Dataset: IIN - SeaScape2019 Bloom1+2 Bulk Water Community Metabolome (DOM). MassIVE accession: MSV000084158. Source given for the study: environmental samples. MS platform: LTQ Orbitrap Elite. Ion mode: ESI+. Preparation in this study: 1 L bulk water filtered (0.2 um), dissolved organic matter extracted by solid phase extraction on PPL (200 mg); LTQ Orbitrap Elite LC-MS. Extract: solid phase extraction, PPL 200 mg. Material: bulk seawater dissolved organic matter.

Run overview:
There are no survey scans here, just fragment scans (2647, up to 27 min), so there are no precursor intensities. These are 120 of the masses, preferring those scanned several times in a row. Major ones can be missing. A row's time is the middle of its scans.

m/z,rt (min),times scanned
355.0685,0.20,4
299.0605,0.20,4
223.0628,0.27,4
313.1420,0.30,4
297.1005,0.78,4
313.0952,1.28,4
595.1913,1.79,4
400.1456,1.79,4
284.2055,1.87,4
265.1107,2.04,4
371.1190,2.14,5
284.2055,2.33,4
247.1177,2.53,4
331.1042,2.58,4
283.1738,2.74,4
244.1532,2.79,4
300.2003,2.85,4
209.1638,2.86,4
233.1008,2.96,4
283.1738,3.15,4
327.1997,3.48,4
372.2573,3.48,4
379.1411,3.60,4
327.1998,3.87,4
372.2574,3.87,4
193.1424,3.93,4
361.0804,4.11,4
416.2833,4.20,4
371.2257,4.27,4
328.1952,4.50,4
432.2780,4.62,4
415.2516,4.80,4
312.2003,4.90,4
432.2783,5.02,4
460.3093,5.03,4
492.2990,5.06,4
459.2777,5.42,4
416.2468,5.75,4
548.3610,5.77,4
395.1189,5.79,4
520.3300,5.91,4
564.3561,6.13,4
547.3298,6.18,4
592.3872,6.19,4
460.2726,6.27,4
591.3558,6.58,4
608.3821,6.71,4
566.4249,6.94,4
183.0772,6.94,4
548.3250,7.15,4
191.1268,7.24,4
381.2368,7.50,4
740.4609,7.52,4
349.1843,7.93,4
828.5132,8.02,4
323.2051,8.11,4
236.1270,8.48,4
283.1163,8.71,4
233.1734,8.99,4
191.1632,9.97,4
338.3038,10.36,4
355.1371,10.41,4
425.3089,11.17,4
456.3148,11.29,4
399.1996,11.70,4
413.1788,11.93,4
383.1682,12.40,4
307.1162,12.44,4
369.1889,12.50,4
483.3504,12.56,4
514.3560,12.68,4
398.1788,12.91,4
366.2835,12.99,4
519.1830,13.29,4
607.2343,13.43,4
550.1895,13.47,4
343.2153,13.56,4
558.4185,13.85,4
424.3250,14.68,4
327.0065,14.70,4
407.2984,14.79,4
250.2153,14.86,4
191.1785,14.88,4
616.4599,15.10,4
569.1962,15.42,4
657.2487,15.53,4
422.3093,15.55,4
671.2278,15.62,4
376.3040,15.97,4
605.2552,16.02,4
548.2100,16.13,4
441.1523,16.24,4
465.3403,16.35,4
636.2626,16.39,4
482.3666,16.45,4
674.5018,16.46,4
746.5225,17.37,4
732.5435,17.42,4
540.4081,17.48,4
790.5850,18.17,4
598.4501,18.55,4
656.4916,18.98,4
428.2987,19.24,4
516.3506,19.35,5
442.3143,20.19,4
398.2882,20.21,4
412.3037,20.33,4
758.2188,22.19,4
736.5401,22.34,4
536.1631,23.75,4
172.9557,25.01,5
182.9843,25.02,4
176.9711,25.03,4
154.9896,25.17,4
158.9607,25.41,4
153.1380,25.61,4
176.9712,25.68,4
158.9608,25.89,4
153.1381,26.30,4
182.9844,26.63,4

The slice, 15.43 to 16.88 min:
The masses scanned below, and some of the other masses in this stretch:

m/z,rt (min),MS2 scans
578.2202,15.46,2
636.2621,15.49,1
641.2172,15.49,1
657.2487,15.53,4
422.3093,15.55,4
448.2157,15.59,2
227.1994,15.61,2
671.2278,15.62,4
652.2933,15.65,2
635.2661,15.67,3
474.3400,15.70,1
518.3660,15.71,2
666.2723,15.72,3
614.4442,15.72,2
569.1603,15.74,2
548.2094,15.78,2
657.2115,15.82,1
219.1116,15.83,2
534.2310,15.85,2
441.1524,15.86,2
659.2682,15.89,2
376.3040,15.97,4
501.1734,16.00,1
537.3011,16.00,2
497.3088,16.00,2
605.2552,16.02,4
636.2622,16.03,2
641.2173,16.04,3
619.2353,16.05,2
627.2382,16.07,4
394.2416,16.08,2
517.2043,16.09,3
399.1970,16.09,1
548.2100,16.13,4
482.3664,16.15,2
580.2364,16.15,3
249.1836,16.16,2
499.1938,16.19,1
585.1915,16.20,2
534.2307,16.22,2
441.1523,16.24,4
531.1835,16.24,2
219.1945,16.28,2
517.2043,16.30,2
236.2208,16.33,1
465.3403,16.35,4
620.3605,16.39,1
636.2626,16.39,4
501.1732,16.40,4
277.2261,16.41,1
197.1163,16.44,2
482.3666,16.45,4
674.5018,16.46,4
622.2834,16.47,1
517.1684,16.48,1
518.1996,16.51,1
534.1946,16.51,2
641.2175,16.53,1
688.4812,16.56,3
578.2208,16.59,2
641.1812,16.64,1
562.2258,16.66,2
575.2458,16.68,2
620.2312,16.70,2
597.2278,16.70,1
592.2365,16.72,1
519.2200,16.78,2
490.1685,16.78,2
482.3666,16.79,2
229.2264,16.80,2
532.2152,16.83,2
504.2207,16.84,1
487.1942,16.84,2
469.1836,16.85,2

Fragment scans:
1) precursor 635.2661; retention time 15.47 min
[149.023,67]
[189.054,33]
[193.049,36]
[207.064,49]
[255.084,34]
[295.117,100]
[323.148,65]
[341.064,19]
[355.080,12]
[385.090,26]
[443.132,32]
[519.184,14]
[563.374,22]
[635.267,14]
Ion formula probably C30H44NaO13+. Another ion of the same compound would help confirm this. Confidence 0.51.
Peak formulas, by exact mass: 149.023 C8H5O3+; 189.054 C11H9O3+; 193.049 C10H9O4+; 207.064 C11H11O4+; 255.084 C10H16NaO6+; 295.117 C15H19O6+; 323.148 C17H23O6+; 341.064 C18H13O7+; 635.267 precursor

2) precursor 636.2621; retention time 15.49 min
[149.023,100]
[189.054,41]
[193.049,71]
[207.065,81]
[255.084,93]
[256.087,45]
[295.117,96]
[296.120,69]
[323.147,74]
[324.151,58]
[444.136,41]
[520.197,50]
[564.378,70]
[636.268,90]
Ion formula probably C31H42NO13+. Another ion of the same compound would help confirm this. Confidence 0.79.
Peak formulas, by exact mass: 149.023 C8H5O3+; 189.054 C11H9O3+; 193.049 C10H9O4+; 207.065 C11H11O4+; 295.117 C15H19O6+; 323.147 C17H23O6+; 324.151 C24H20O+•; 520.197 C29H30NO8+; 636.268 precursor

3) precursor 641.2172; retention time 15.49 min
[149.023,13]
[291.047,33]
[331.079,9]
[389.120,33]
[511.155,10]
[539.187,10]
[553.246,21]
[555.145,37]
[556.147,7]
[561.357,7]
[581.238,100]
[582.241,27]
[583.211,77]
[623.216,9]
C31H38NaO13+; most likely C31H38O13 as [M+Na]+. No structure assigned. Confidence 0.80.
Peak formulas, by exact mass: 149.023 C8H5O3+; 291.047 C12H12NaO7+; 331.079 C17H15O7+; 389.120 C18H22NaO8+; 511.155 C25H28NaO10+ loss of C6H10O3; 539.187 C27H32NaO10+ loss of C4H6O3; 555.145 C26H28NaO12+ loss of C5H10O; 583.211 C29H36NaO11+ loss of C2H2O2

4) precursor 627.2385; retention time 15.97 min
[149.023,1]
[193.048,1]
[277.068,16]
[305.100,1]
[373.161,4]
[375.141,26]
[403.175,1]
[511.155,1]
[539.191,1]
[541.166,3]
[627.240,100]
C31H40NaO12+; most likely C31H40O12 as [M+Na]+. No structure assigned. Confidence 0.89.
Peak formulas, by exact mass: 277.068 C12H14NaO6+; 373.161 C19H26NaO6+; 375.141 C18H24NaO7+; 511.155 C25H28NaO10+ loss of C6H12O2; 541.166 C26H30NaO11+ loss of C5H10O; 627.240 precursor

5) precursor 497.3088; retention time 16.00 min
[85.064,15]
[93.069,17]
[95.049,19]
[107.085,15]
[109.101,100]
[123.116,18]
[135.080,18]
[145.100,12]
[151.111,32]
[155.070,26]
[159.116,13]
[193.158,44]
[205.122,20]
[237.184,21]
C27H45O8+; most likely C27H44O8 as [M+H]+. No structure assigned. Confidence 0.83.
Peak formulas, by exact mass: 85.064 C5H9O+; 93.069 C7H9+; 95.049 C6H7O+; 107.085 C8H11+; 109.101 C8H13+; 123.116 C9H15+; 135.080 C9H11O+; 145.100 C11H13+; 151.111 C10H15O+; 155.070 C8H11O3+; 159.116 C12H15+; 193.158 C13H21O+; 205.122 C13H17O2+; 237.184 C15H25O2+

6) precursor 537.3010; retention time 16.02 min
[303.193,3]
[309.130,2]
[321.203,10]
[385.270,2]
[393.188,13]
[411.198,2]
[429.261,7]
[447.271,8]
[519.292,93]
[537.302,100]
C27H46NaO9+; most likely C27H46O9 as [M+Na]+. No structure assigned. Confidence 0.98.
Peak formulas, by exact mass: 321.203 C17H30NaO4+; 393.188 C19H30NaO7+ loss of C8H16O2; 429.261 C24H38NaO5+ loss of C3H8O4; 447.271 C24H40NaO6+ loss of C3H6O3; 519.292 C27H44NaO8+ loss of H2O; 537.302 precursor

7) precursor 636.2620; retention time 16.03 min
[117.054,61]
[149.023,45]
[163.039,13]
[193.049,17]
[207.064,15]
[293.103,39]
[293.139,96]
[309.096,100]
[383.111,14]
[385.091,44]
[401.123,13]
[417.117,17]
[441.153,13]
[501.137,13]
The ion is C31H42NO13+. Confidence 0.94.
Peak formulas, by exact mass: 117.054 C5H9O3+; 149.023 C8H5O3+; 163.039 C9H7O3+; 193.049 C10H9O4+; 207.064 C11H11O4+; 293.103 C18H15NO3+•; 309.096 C15H17O7+; 383.111 C21H19O7+; 385.091 C20H17O8+; 401.123 C21H21O8+; 417.117 C21H21O9+; 441.153 C24H25O8+ loss of C7H17NO5

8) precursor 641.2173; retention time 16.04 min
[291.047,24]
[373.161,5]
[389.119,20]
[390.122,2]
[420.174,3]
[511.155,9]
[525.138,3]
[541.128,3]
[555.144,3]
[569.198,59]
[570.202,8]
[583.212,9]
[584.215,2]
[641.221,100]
C31H38NaO13+; most likely C31H38O13 as [M+Na]+. No structure assigned. Confidence 0.95.
Peak formulas, by exact mass: 291.047 C12H12NaO7+; 373.161 C19H26NaO6+; 389.119 C18H22NaO8+; 511.155 C25H28NaO10+ loss of C6H10O3; 555.144 C26H28NaO12+ loss of C5H10O; 569.198 C28H34NaO11+ loss of C3H4O2; 583.212 C29H36NaO11+ loss of C2H2O2; 641.221 precursor

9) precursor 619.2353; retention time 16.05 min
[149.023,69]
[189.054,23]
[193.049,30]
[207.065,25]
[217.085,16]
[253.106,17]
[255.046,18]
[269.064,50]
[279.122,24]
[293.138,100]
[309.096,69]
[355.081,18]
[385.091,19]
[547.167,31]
Appears at about the same time as scan 8, and the two masses fit one molecule, C31H38O13, as [M+Na]+ there and [M+H]+ here. So this ion is probably C31H39O13+.
Peak formulas, by exact mass: 149.023 C8H5O3+; 189.054 C11H9O3+; 193.049 C10H9O4+; 207.065 C11H11O4+; 217.085 C13H13O3+; 253.106 C13H17O5+; 279.122 C15H19O5+; 293.138 C16H21O5+; 309.096 C15H17O7+; 355.081 C19H15O7+; 385.091 C20H17O8+

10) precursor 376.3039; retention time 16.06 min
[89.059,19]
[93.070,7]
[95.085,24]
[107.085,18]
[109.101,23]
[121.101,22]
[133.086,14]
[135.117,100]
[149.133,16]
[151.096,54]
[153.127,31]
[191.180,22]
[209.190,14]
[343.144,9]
C20H42NO5+; most likely C20H38O5 as [M+NH4]+. No structure assigned. Confidence 0.88.
Peak formulas, by exact mass: 93.070 C7H9+; 95.085 C7H11+; 107.085 C8H11+; 109.101 C8H13+; 121.101 C9H13+; 135.117 C10H15+; 149.133 C11H17+; 151.096 C6H15O4+; 153.127 C10H17O+; 191.180 C14H23+

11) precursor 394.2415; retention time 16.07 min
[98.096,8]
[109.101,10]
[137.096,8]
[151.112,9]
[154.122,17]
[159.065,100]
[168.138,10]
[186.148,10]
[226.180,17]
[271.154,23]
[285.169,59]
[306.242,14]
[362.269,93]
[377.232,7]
C18H36NO8+; most likely C18H32O8 as [M+NH4]+. No structure assigned. Confidence 0.92. Class: Glycerolipids. Another ion of the same compound would help confirm this.
Peak formulas, by exact mass: 109.101 C8H13+; 137.096 C9H13O+; 151.112 C10H15O+; 154.122 C9H16NO+; 159.065 C7H11O4+; 168.138 C10H18NO+; 186.148 C10H20NO2+; 226.180 C13H24NO2+ loss of C5H12O6; 285.169 C15H25O5+

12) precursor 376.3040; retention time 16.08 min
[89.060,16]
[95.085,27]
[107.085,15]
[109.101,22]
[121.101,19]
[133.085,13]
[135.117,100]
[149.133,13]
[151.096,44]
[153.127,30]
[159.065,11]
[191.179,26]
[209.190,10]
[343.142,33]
C20H42NO5+; most likely C20H38O5 as [M+NH4]+. No structure assigned. Confidence 0.86.
Peak formulas, by exact mass: 95.085 C7H11+; 107.085 C8H11+; 109.101 C8H13+; 121.101 C9H13+; 135.117 C10H15+; 149.133 C11H17+; 151.096 C6H15O4+; 153.127 C10H17O+; 159.065 C7H11O4+; 191.179 C14H23+

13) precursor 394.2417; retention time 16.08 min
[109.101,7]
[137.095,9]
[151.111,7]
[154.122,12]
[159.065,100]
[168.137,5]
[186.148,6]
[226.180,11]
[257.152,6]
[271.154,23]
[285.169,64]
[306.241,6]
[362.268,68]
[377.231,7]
Ion formula probably C18H36NO8+. Confidence 0.51.
Peak formulas, by exact mass: 109.101 C8H13+; 137.095 C9H13O+; 151.111 C10H15O+; 154.122 C9H16NO+; 159.065 C7H11O4+; 168.137 C10H18NO+; 186.148 C10H20NO2+; 226.180 C13H24NO2+ loss of C5H12O6; 285.169 C15H25O5+

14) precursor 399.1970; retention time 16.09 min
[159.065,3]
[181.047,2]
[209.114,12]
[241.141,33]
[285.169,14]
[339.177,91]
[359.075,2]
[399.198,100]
Appears at about the same time as scan 11, and together they fit one molecule, C18H32O8, as [M+NH4]+ there and [M+Na]+ here. That would make the ion C18H32NaO8+.
Peak formulas, by exact mass: 209.114 C10H18NaO3+ loss of C8H14O5; 241.141 C11H22NaO4+ loss of C7H10O4; 285.169 C15H25O5+ loss of C3H7NaO3; 339.177 C16H28NaO6+ loss of C2H4O2; 399.198 precursor
Possible structures for C18H32O8 [M+Na]+ (probability): COC(CCCCCCCC(=O)OC(COC(C)=O)COC(C)=O)OC (in silico): 9%; COC(CCCCCCCC(=O)OCC(COC(C)=O)OC(C)=O)OC (in silico): 6%; other: 85%

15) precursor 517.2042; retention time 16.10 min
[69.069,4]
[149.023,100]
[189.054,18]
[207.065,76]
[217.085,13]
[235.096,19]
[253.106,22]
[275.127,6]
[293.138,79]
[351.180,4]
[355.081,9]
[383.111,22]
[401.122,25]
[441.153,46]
The ion is C27H33O10+. Confidence 0.92.
Peak formulas, by exact mass: 69.069 C5H9+; 149.023 C8H5O3+; 189.054 C11H9O3+; 207.065 C11H11O4+; 217.085 C13H13O3+; 235.096 C13H15O4+; 253.106 C13H17O5+; 275.127 C16H19O4+; 293.138 C16H21O5+; 355.081 C19H15O7+ loss of C8H18O3; 383.111 C21H19O7+ loss of C6H14O3; 401.122 C21H21O8+ loss of C6H12O2; 441.153 C24H25O8+ loss of C3H8O2

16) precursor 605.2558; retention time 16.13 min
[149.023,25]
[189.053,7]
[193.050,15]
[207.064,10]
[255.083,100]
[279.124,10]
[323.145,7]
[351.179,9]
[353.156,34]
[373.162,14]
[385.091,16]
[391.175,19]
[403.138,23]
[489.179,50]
Elutes with scan 4, and together they fit one molecule, C31H40O12, as [M+Na]+ there and [M+H]+ here. So this ion is probably C31H41O12+.

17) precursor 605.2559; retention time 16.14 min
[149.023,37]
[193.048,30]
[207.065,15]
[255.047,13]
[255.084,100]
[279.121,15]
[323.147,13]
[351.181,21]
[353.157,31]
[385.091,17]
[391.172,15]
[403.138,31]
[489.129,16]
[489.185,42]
Elutes with scan 4, and together they fit one molecule, C31H40O12, as [M+Na]+ there and [M+H]+ here. The ion is then C31H41O12+.

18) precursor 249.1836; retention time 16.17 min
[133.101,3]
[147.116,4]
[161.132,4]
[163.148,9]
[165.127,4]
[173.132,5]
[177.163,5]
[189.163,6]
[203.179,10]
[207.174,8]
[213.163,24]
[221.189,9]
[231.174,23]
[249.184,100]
C16H25O2+; most likely C16H24O2 as [M+H]+. No structure assigned. Confidence 0.77.
Peak formulas, by exact mass: 133.101 C10H13+ loss of C6H12O2; 147.116 C11H15+ loss of C5H10O2; 161.132 C12H17+ loss of C4H8O2; 163.148 C12H19+ loss of C4H6O2; 165.127 C11H17O+ loss of C5H8O; 173.132 C13H17+ loss of C3H8O2; 177.163 C13H21+ loss of C3H4O2; 189.163 C14H21+ loss of C2H4O2; 203.179 C15H23+ loss of CH2O2; 207.174 C14H23O+ loss of C2H2O; 213.163 C16H21+ loss of 2 H2O; 221.189 C15H25O+ loss of CO; 231.174 C16H23O+ loss of H2O; 249.184 precursor

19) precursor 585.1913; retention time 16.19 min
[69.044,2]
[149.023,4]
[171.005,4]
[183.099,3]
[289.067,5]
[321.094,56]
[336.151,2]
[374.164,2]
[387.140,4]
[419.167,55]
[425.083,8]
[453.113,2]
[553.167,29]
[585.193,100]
C28H34NaO12+; most likely C28H34O12 as [M+Na]+. No structure assigned. Confidence 0.95.
Peak formulas, by exact mass: 149.023 C8H5O3+; 183.099 C8H16NaO3+; 289.067 C13H14NaO6+; 321.094 C14H18NaO7+; 387.140 C19H24NaO7+ loss of C9H10O5; 419.167 C20H28NaO8+ loss of C8H6O4; 425.083 C20H18NaO9+ loss of C8H16O3; 553.167 C27H30NaO11+ loss of CH4O; 585.193 precursor

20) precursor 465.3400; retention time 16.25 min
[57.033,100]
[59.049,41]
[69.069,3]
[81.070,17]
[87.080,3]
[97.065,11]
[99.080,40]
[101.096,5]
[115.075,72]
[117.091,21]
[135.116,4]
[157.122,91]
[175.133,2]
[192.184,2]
The ion is C24H49O8+. Confidence 0.99. Class: Organooxygen compounds.
Peak formulas, by exact mass: 57.033 C3H5O+; 59.049 C3H7O+; 81.070 C6H9+; 97.065 C6H9O+; 99.080 C6H11O+; 101.096 C6H13O+; 115.075 C6H11O2+; 117.091 C6H13O2+; 157.122 C9H17O2+

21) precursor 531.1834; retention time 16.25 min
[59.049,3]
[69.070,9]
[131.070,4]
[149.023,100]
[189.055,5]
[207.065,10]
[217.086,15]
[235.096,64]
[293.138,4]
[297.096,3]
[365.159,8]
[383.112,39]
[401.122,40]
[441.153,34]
C27H31O11+; most likely C27H30O11 as [M+H]+. No structure assigned. Confidence 0.94.
Peak formulas, by exact mass: 69.070 C5H9+; 149.023 C8H5O3+; 189.055 C11H9O3+; 207.065 C11H11O4+; 217.086 C13H13O3+; 235.096 C13H15O4+; 365.159 C19H25O7+ loss of C8H6O4; 383.112 C21H19O7+ loss of C6H12O4; 401.122 C21H21O8+ loss of C6H10O3; 441.153 C24H25O8+ loss of C3H6O3

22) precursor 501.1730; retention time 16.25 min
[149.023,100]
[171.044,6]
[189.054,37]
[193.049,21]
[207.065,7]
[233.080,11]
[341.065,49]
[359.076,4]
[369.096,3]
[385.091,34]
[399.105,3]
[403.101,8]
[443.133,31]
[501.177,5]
The ion is C26H29O10+. Confidence 0.95.
Peak formulas, by exact mass: 149.023 C8H5O3+; 171.044 C11H7O2+; 189.054 C11H9O3+; 193.049 C10H9O4+; 207.065 C11H11O4+; 233.080 C13H13O4+; 341.065 C18H13O7+ loss of C8H16O3; 359.076 C18H15O8+ loss of C8H14O2; 385.091 C20H17O8+ loss of C6H12O2; 403.101 C20H19O9+ loss of C6H10O; 443.133 C23H23O9+ loss of C3H6O; 501.177 precursor

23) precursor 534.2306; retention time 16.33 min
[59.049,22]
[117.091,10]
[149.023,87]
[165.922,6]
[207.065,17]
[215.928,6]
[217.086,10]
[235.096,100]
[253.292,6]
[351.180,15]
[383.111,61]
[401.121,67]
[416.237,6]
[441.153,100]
C27H36NO10+; most likely C27H32O10 as [M+NH4]+. No structure assigned. Confidence 0.95.
Peak formulas, by exact mass: 59.049 C3H7O+; 117.091 C6H13O2+; 149.023 C8H5O3+; 207.065 C11H11O4+; 217.086 C13H13O3+; 235.096 C13H15O4+; 351.180 C19H27O6+ loss of C8H9NO4; 441.153 C24H25O8+

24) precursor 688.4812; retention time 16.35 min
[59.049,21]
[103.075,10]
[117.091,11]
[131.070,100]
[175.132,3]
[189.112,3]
C33H70NO13+; most likely C33H66O13 as [M+NH4]+. No structure assigned. Confidence 0.95. Class: Organooxygen compounds.
Peak formulas, by exact mass: 59.049 C3H7O+; 103.075 C5H11O2+; 117.091 C6H13O2+; 131.070 C6H11O3+
Possible structures for C33H66O13 [M+NH4]+ (probability): CC(O)COC(C)COC(C)COC(C)COC(C)COC(C)COC(C)COC(C)COC(C)COC(C)COC(C)C(=O)O (in silico): 10%; CC(O)COC(C)COC(C)COC(C)COC(C)COC(C)COC(C)COC(C)COC(C)COC(C)COCCC(=O)O: 8%; other: 82%

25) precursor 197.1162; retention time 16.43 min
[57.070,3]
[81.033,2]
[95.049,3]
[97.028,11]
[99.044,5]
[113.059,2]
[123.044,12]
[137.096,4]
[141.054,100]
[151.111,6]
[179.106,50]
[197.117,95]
C11H17O3+; most likely C11H16O3 as [M+H]+. No structure assigned. Confidence 0.85.
Peak formulas, by exact mass: 97.028 C5H5O2+ loss of C6H12O; 99.044 C5H7O2+ loss of C6H10O; 123.044 C7H7O2+ loss of C4H10O; 141.054 C7H9O3+ loss of C4H8; 151.111 C10H15O+ loss of CH2O2; 179.106 C11H15O2+ loss of H2O; 197.117 precursor
Possible structures for C11H16O3 [M+H]+ (probability): 5,5-dimethyl-2-(2-oxopropyl)cyclohexane-1,3-dione, CC(=O)CC1C(=O)CC(C)(C)CC1=O: 7%; 2-tert-butyl-4,8-dioxatricyclo[4.2.1.03,7]nonan-5-one, CC(C)(C)C1C2CC3C(=O)OC1C3O2: 3%; other: 90%

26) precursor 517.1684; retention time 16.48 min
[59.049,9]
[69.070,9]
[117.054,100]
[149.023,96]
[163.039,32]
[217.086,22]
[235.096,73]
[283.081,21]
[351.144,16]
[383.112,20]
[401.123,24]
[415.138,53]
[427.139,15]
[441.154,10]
The ion is C26H29O11+. Confidence 0.94.
Peak formulas, by exact mass: 59.049 C3H7O+; 69.070 C5H9+; 117.054 C5H9O3+; 149.023 C8H5O3+; 163.039 C9H7O3+; 217.086 C13H13O3+; 235.096 C13H15O4+; 283.081 C13H15O7+; 351.144 C18H23O7+ loss of C8H6O4; 383.112 C21H19O7+ loss of C5H10O4; 401.123 C21H21O8+ loss of C5H8O3; 415.138 C22H23O8+ loss of C4H6O3; 427.139 C23H23O8+ loss of C3H6O3; 441.154 C24H25O8+ loss of C2H4O3

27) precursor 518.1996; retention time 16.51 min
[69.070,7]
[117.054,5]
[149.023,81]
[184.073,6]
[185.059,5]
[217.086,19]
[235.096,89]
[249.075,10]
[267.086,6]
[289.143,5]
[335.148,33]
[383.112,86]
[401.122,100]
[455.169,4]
The ion is C26H32NO10+. Confidence 0.96. Class: Benzene and substituted derivatives.
Peak formulas, by exact mass: 69.070 C5H9+; 117.054 C5H9O3+; 149.023 C8H5O3+; 185.059 C12H9O2+; 217.086 C13H13O3+; 235.096 C13H15O4+; 249.075 C13H13O5+; 267.086 C13H15O6+; 289.143 C17H21O4+; 335.148 C18H23O6+ loss of C8H9NO4; 383.112 C21H19O7+ loss of C5H13NO3; 401.122 C21H21O8+ loss of C5H11NO2; 455.169 C25H27O8+ loss of CH5NO2

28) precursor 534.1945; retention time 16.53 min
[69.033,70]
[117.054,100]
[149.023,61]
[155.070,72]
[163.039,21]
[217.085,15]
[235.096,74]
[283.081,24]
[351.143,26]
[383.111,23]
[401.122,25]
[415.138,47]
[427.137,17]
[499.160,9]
C26H32NO11+; most likely C26H28O11 as [M+NH4]+. No structure assigned. Confidence 0.95.
Peak formulas, by exact mass: 69.033 C4H5O+; 117.054 C5H9O3+; 149.023 C8H5O3+; 155.070 C8H11O3+; 163.039 C9H7O3+; 217.085 C13H13O3+; 235.096 C13H15O4+; 283.081 C13H15O7+; 351.143 C18H23O7+ loss of C8H9NO4; 383.111 C21H19O7+ loss of C5H13NO4; 401.122 C21H21O8+ loss of C5H11NO3; 415.138 C22H23O8+ loss of C4H9NO3; 427.137 C23H23O8+ loss of C3H9NO3

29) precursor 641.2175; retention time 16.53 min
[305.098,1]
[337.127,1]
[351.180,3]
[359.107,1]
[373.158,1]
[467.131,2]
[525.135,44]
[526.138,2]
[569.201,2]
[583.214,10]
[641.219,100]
C31H38NaO13+; most likely C31H38O13 as [M+Na]+. No structure assigned. Confidence 0.95.
Peak formulas, by exact mass: 351.180 C19H27O6+; 525.135 C25H26NaO11+ loss of C6H12O2; 569.201 C30H33O11+; 641.219 precursor

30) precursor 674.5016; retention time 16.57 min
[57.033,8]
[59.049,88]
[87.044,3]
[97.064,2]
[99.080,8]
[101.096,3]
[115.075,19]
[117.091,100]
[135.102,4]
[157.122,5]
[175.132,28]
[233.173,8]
Best structure, with high confidence: PPG (11), CC(O)COC(C)COC(C)COC(C)COC(C)COC(C)COC(C)COC(C)COC(C)COC(C)COC(C)CO (C33H68O12, [M+NH4]+). Confidence 0.93.
Peak formulas, by exact mass: 57.033 C3H5O+; 59.049 C3H7O+; 99.080 C6H11O+; 115.075 C6H11O2+; 117.091 C6H13O2+; 157.122 C9H17O2+; 175.132 C9H19O3+; 233.173 C12H25O4+
Possible structures for C33H68O12 [M+NH4]+ (probability): PPG (11), CC(O)COC(C)COC(C)COC(C)COC(C)COC(C)COC(C)COC(C)COC(C)COC(C)COC(C)CO: 93%; other: 7%

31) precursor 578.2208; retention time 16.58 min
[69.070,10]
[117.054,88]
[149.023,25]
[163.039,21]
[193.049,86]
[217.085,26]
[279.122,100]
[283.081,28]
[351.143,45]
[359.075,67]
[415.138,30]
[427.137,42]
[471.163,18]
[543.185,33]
C28H36NO12+; most likely C28H32O12 as [M+NH4]+. No structure assigned. Confidence 0.97.
Peak formulas, by exact mass: 69.070 C5H9+; 117.054 C5H9O3+; 149.023 C8H5O3+; 163.039 C9H7O3+; 193.049 C10H9O4+; 217.085 C13H13O3+; 279.122 C15H19O5+; 283.081 C13H15O7+; 351.143 C18H23O7+; 359.075 C18H15O8+; 415.138 C22H23O8+ loss of C6H13NO4; 427.137 C23H23O8+ loss of C5H13NO4; 471.163 C25H27O9+ loss of C3H9NO3; 543.185 C28H31O11+ loss of H2O + NH3

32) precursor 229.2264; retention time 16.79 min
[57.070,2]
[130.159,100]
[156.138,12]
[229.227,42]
C13H29N2O+; most likely C13H28N2O as [M+H]+. No structure assigned. Confidence 0.99.
Peak formulas, by exact mass: 130.159 C8H20N+ loss of C5H9NO; 156.138 C9H18NO+ loss of C4H11N; 229.227 precursor
Possible structures for C13H28N2O [M+H]+ (probability): 1,1,3-tributylurea, CCCCNC(=O)N(CCCC)CCCC: 28%; other: 72%

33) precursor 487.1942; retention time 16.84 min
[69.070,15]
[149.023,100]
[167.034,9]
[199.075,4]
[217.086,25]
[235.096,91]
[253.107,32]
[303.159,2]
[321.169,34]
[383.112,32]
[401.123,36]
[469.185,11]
The ion is C26H31O9+. Confidence 0.94.
Peak formulas, by exact mass: 69.070 C5H9+; 149.023 C8H5O3+; 167.034 C8H7O4+; 217.086 C13H13O3+; 235.096 C13H15O4+; 253.107 C13H17O5+; 321.169 C18H25O5+ loss of C8H6O4; 383.112 C21H19O7+ loss of C5H12O2; 401.123 C21H21O8+ loss of C5H10O; 469.185 C26H29O8+ loss of H2O

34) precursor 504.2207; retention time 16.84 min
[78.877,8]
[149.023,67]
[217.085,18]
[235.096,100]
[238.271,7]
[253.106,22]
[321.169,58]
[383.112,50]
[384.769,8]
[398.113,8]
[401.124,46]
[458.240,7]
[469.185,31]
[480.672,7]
C26H34NO9+; most likely C26H30O9 as [M+NH4]+. No structure assigned. Confidence 0.98.
Peak formulas, by exact mass: 149.023 C8H5O3+; 217.085 C13H13O3+; 235.096 C13H15O4+; 253.106 C13H17O5+; 321.169 C18H25O5+ loss of C8H9NO4; 469.185 C26H29O8+ loss of H2O + NH3

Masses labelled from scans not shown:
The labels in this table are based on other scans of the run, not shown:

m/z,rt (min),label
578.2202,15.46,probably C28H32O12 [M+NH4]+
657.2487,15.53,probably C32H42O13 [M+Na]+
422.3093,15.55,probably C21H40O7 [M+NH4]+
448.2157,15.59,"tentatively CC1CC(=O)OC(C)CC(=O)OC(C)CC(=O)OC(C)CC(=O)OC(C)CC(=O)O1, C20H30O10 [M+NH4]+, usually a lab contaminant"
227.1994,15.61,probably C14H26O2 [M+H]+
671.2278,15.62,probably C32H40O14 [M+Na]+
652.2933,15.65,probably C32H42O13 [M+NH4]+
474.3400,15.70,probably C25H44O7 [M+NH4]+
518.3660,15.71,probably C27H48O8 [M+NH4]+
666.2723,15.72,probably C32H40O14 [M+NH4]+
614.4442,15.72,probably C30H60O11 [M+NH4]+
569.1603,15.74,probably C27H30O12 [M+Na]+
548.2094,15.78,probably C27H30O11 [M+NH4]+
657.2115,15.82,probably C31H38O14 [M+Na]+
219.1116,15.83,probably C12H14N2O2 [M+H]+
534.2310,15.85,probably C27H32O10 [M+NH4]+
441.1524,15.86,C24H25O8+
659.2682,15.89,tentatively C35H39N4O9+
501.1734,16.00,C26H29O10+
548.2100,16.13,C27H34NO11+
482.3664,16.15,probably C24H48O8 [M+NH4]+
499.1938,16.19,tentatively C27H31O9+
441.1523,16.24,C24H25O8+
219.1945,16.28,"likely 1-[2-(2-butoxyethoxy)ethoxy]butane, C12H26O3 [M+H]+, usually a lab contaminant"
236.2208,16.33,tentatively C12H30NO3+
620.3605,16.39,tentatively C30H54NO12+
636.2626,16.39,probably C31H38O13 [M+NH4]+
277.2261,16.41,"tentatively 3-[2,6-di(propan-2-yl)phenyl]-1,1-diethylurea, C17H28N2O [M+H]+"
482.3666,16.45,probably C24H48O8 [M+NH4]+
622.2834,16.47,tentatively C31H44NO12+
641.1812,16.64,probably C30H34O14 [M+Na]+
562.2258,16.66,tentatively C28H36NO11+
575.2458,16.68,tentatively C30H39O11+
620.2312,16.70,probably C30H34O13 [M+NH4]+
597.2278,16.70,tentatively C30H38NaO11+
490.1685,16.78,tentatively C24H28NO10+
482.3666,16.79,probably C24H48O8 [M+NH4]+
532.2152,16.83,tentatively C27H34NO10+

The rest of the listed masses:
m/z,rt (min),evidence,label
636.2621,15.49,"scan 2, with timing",probably [M+NH4]+ of the molecule that gives 641.2172 (C31H38O13)
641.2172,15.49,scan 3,probably C31H38O13 [M+Na]+
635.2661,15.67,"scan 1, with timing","tentatively C30H44NaO13+, though it may just be [M+H]+ of the molecule that gives 652.2933 (C32H42O13)"
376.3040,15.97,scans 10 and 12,probably C20H38O5 [M+NH4]+
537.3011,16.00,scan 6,probably C27H46O9 [M+Na]+
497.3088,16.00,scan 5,probably C27H44O8 [M+H]+
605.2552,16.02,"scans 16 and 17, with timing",probably [M+H]+ of the molecule that gives 627.2382 (C31H40O12)
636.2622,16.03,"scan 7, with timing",probably [M+NH4]+ of the molecule that gives 641.2173 (C31H38O13)
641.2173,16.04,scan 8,probably C31H38O13 [M+Na]+
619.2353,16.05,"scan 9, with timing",probably [M+H]+ of the molecule that gives 641.2173 (C31H38O13)
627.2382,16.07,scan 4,probably C31H40O12 [M+Na]+
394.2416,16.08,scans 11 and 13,probably C18H32O8 [M+NH4]+
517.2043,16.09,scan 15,C27H33O10+
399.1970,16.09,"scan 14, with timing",probably [M+Na]+ of the molecule that gives 394.2416 (C18H32O8)
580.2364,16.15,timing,probably [M+NH4]+ of the molecule that gives 585.1915 (C28H34O12)
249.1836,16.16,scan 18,probably C16H24O2 [M+H]+
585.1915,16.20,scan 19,probably C28H34O12 [M+Na]+
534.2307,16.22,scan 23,probably C27H32O10 [M+NH4]+
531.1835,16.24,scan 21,probably C27H30O11 [M+H]+
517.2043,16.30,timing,probably [M+H]+ of the molecule that gives 534.2307 (C27H32O10)
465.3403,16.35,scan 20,C24H49O8+
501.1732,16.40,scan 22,C26H29O10+
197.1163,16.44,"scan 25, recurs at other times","probably C11H16O3 [M+H]+ (perhaps background, or a peak's tail)"
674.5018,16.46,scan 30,"PPG (11), C33H68O12 [M+NH4]+, usually a lab contaminant"
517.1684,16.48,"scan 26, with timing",probably [M+H]+ of the molecule that gives 534.1946 (C26H28O11)
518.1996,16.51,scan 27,C26H32NO10+
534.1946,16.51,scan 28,probably C26H28O11 [M+NH4]+
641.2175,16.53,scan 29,probably C31H38O13 [M+Na]+
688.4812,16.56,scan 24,probably C33H66O13 [M+NH4]+
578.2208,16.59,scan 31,probably C28H32O12 [M+NH4]+
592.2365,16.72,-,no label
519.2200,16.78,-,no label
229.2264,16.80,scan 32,probably C13H28N2O [M+H]+
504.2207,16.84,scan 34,probably C26H30O9 [M+NH4]+
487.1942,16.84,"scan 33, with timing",probably [M+H]+ of the molecule that gives 504.2207 (C26H30O9)
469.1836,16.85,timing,probably [M+H-H2O]+ of the molecule that gives 504.2207 (C26H30O9)

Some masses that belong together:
- At 15.49 min, 2 masses probably come from one molecule, C31H38O13: 641.2172 [M+Na]+ and 636.2621 [M+NH4]+.
- At 16.04 min, 3 masses probably come from one molecule, C31H38O13: 641.2173 [M+Na]+, 619.2353 [M+H]+ and 636.2622 [M+NH4]+.
- At 16.07 min, 2 masses probably come from one molecule, C31H40O12: 627.2382 [M+Na]+ and 605.2552 [M+H]+.
- At 16.08 min, 2 masses probably come from one molecule, C18H32O8: 394.2416 [M+NH4]+ and 399.1970 [M+Na]+.
- At 16.20 min, 2 masses probably come from one molecule, C28H34O12: 585.1915 [M+Na]+ and 580.2364 [M+NH4]+.
- At 16.22 min, 2 masses probably come from one molecule, C27H32O10: 534.2307 [M+NH4]+ and 517.2043 [M+H]+.
- At 16.51 min, 2 masses probably come from one molecule, C26H28O11: 534.1946 [M+NH4]+ and 517.1684 [M+H]+.
- At 16.84 min, 3 masses probably come from one molecule, C26H30O9: 504.2207 [M+NH4]+, 487.1942 [M+H]+ and 469.1836 [M+H-H2O]+.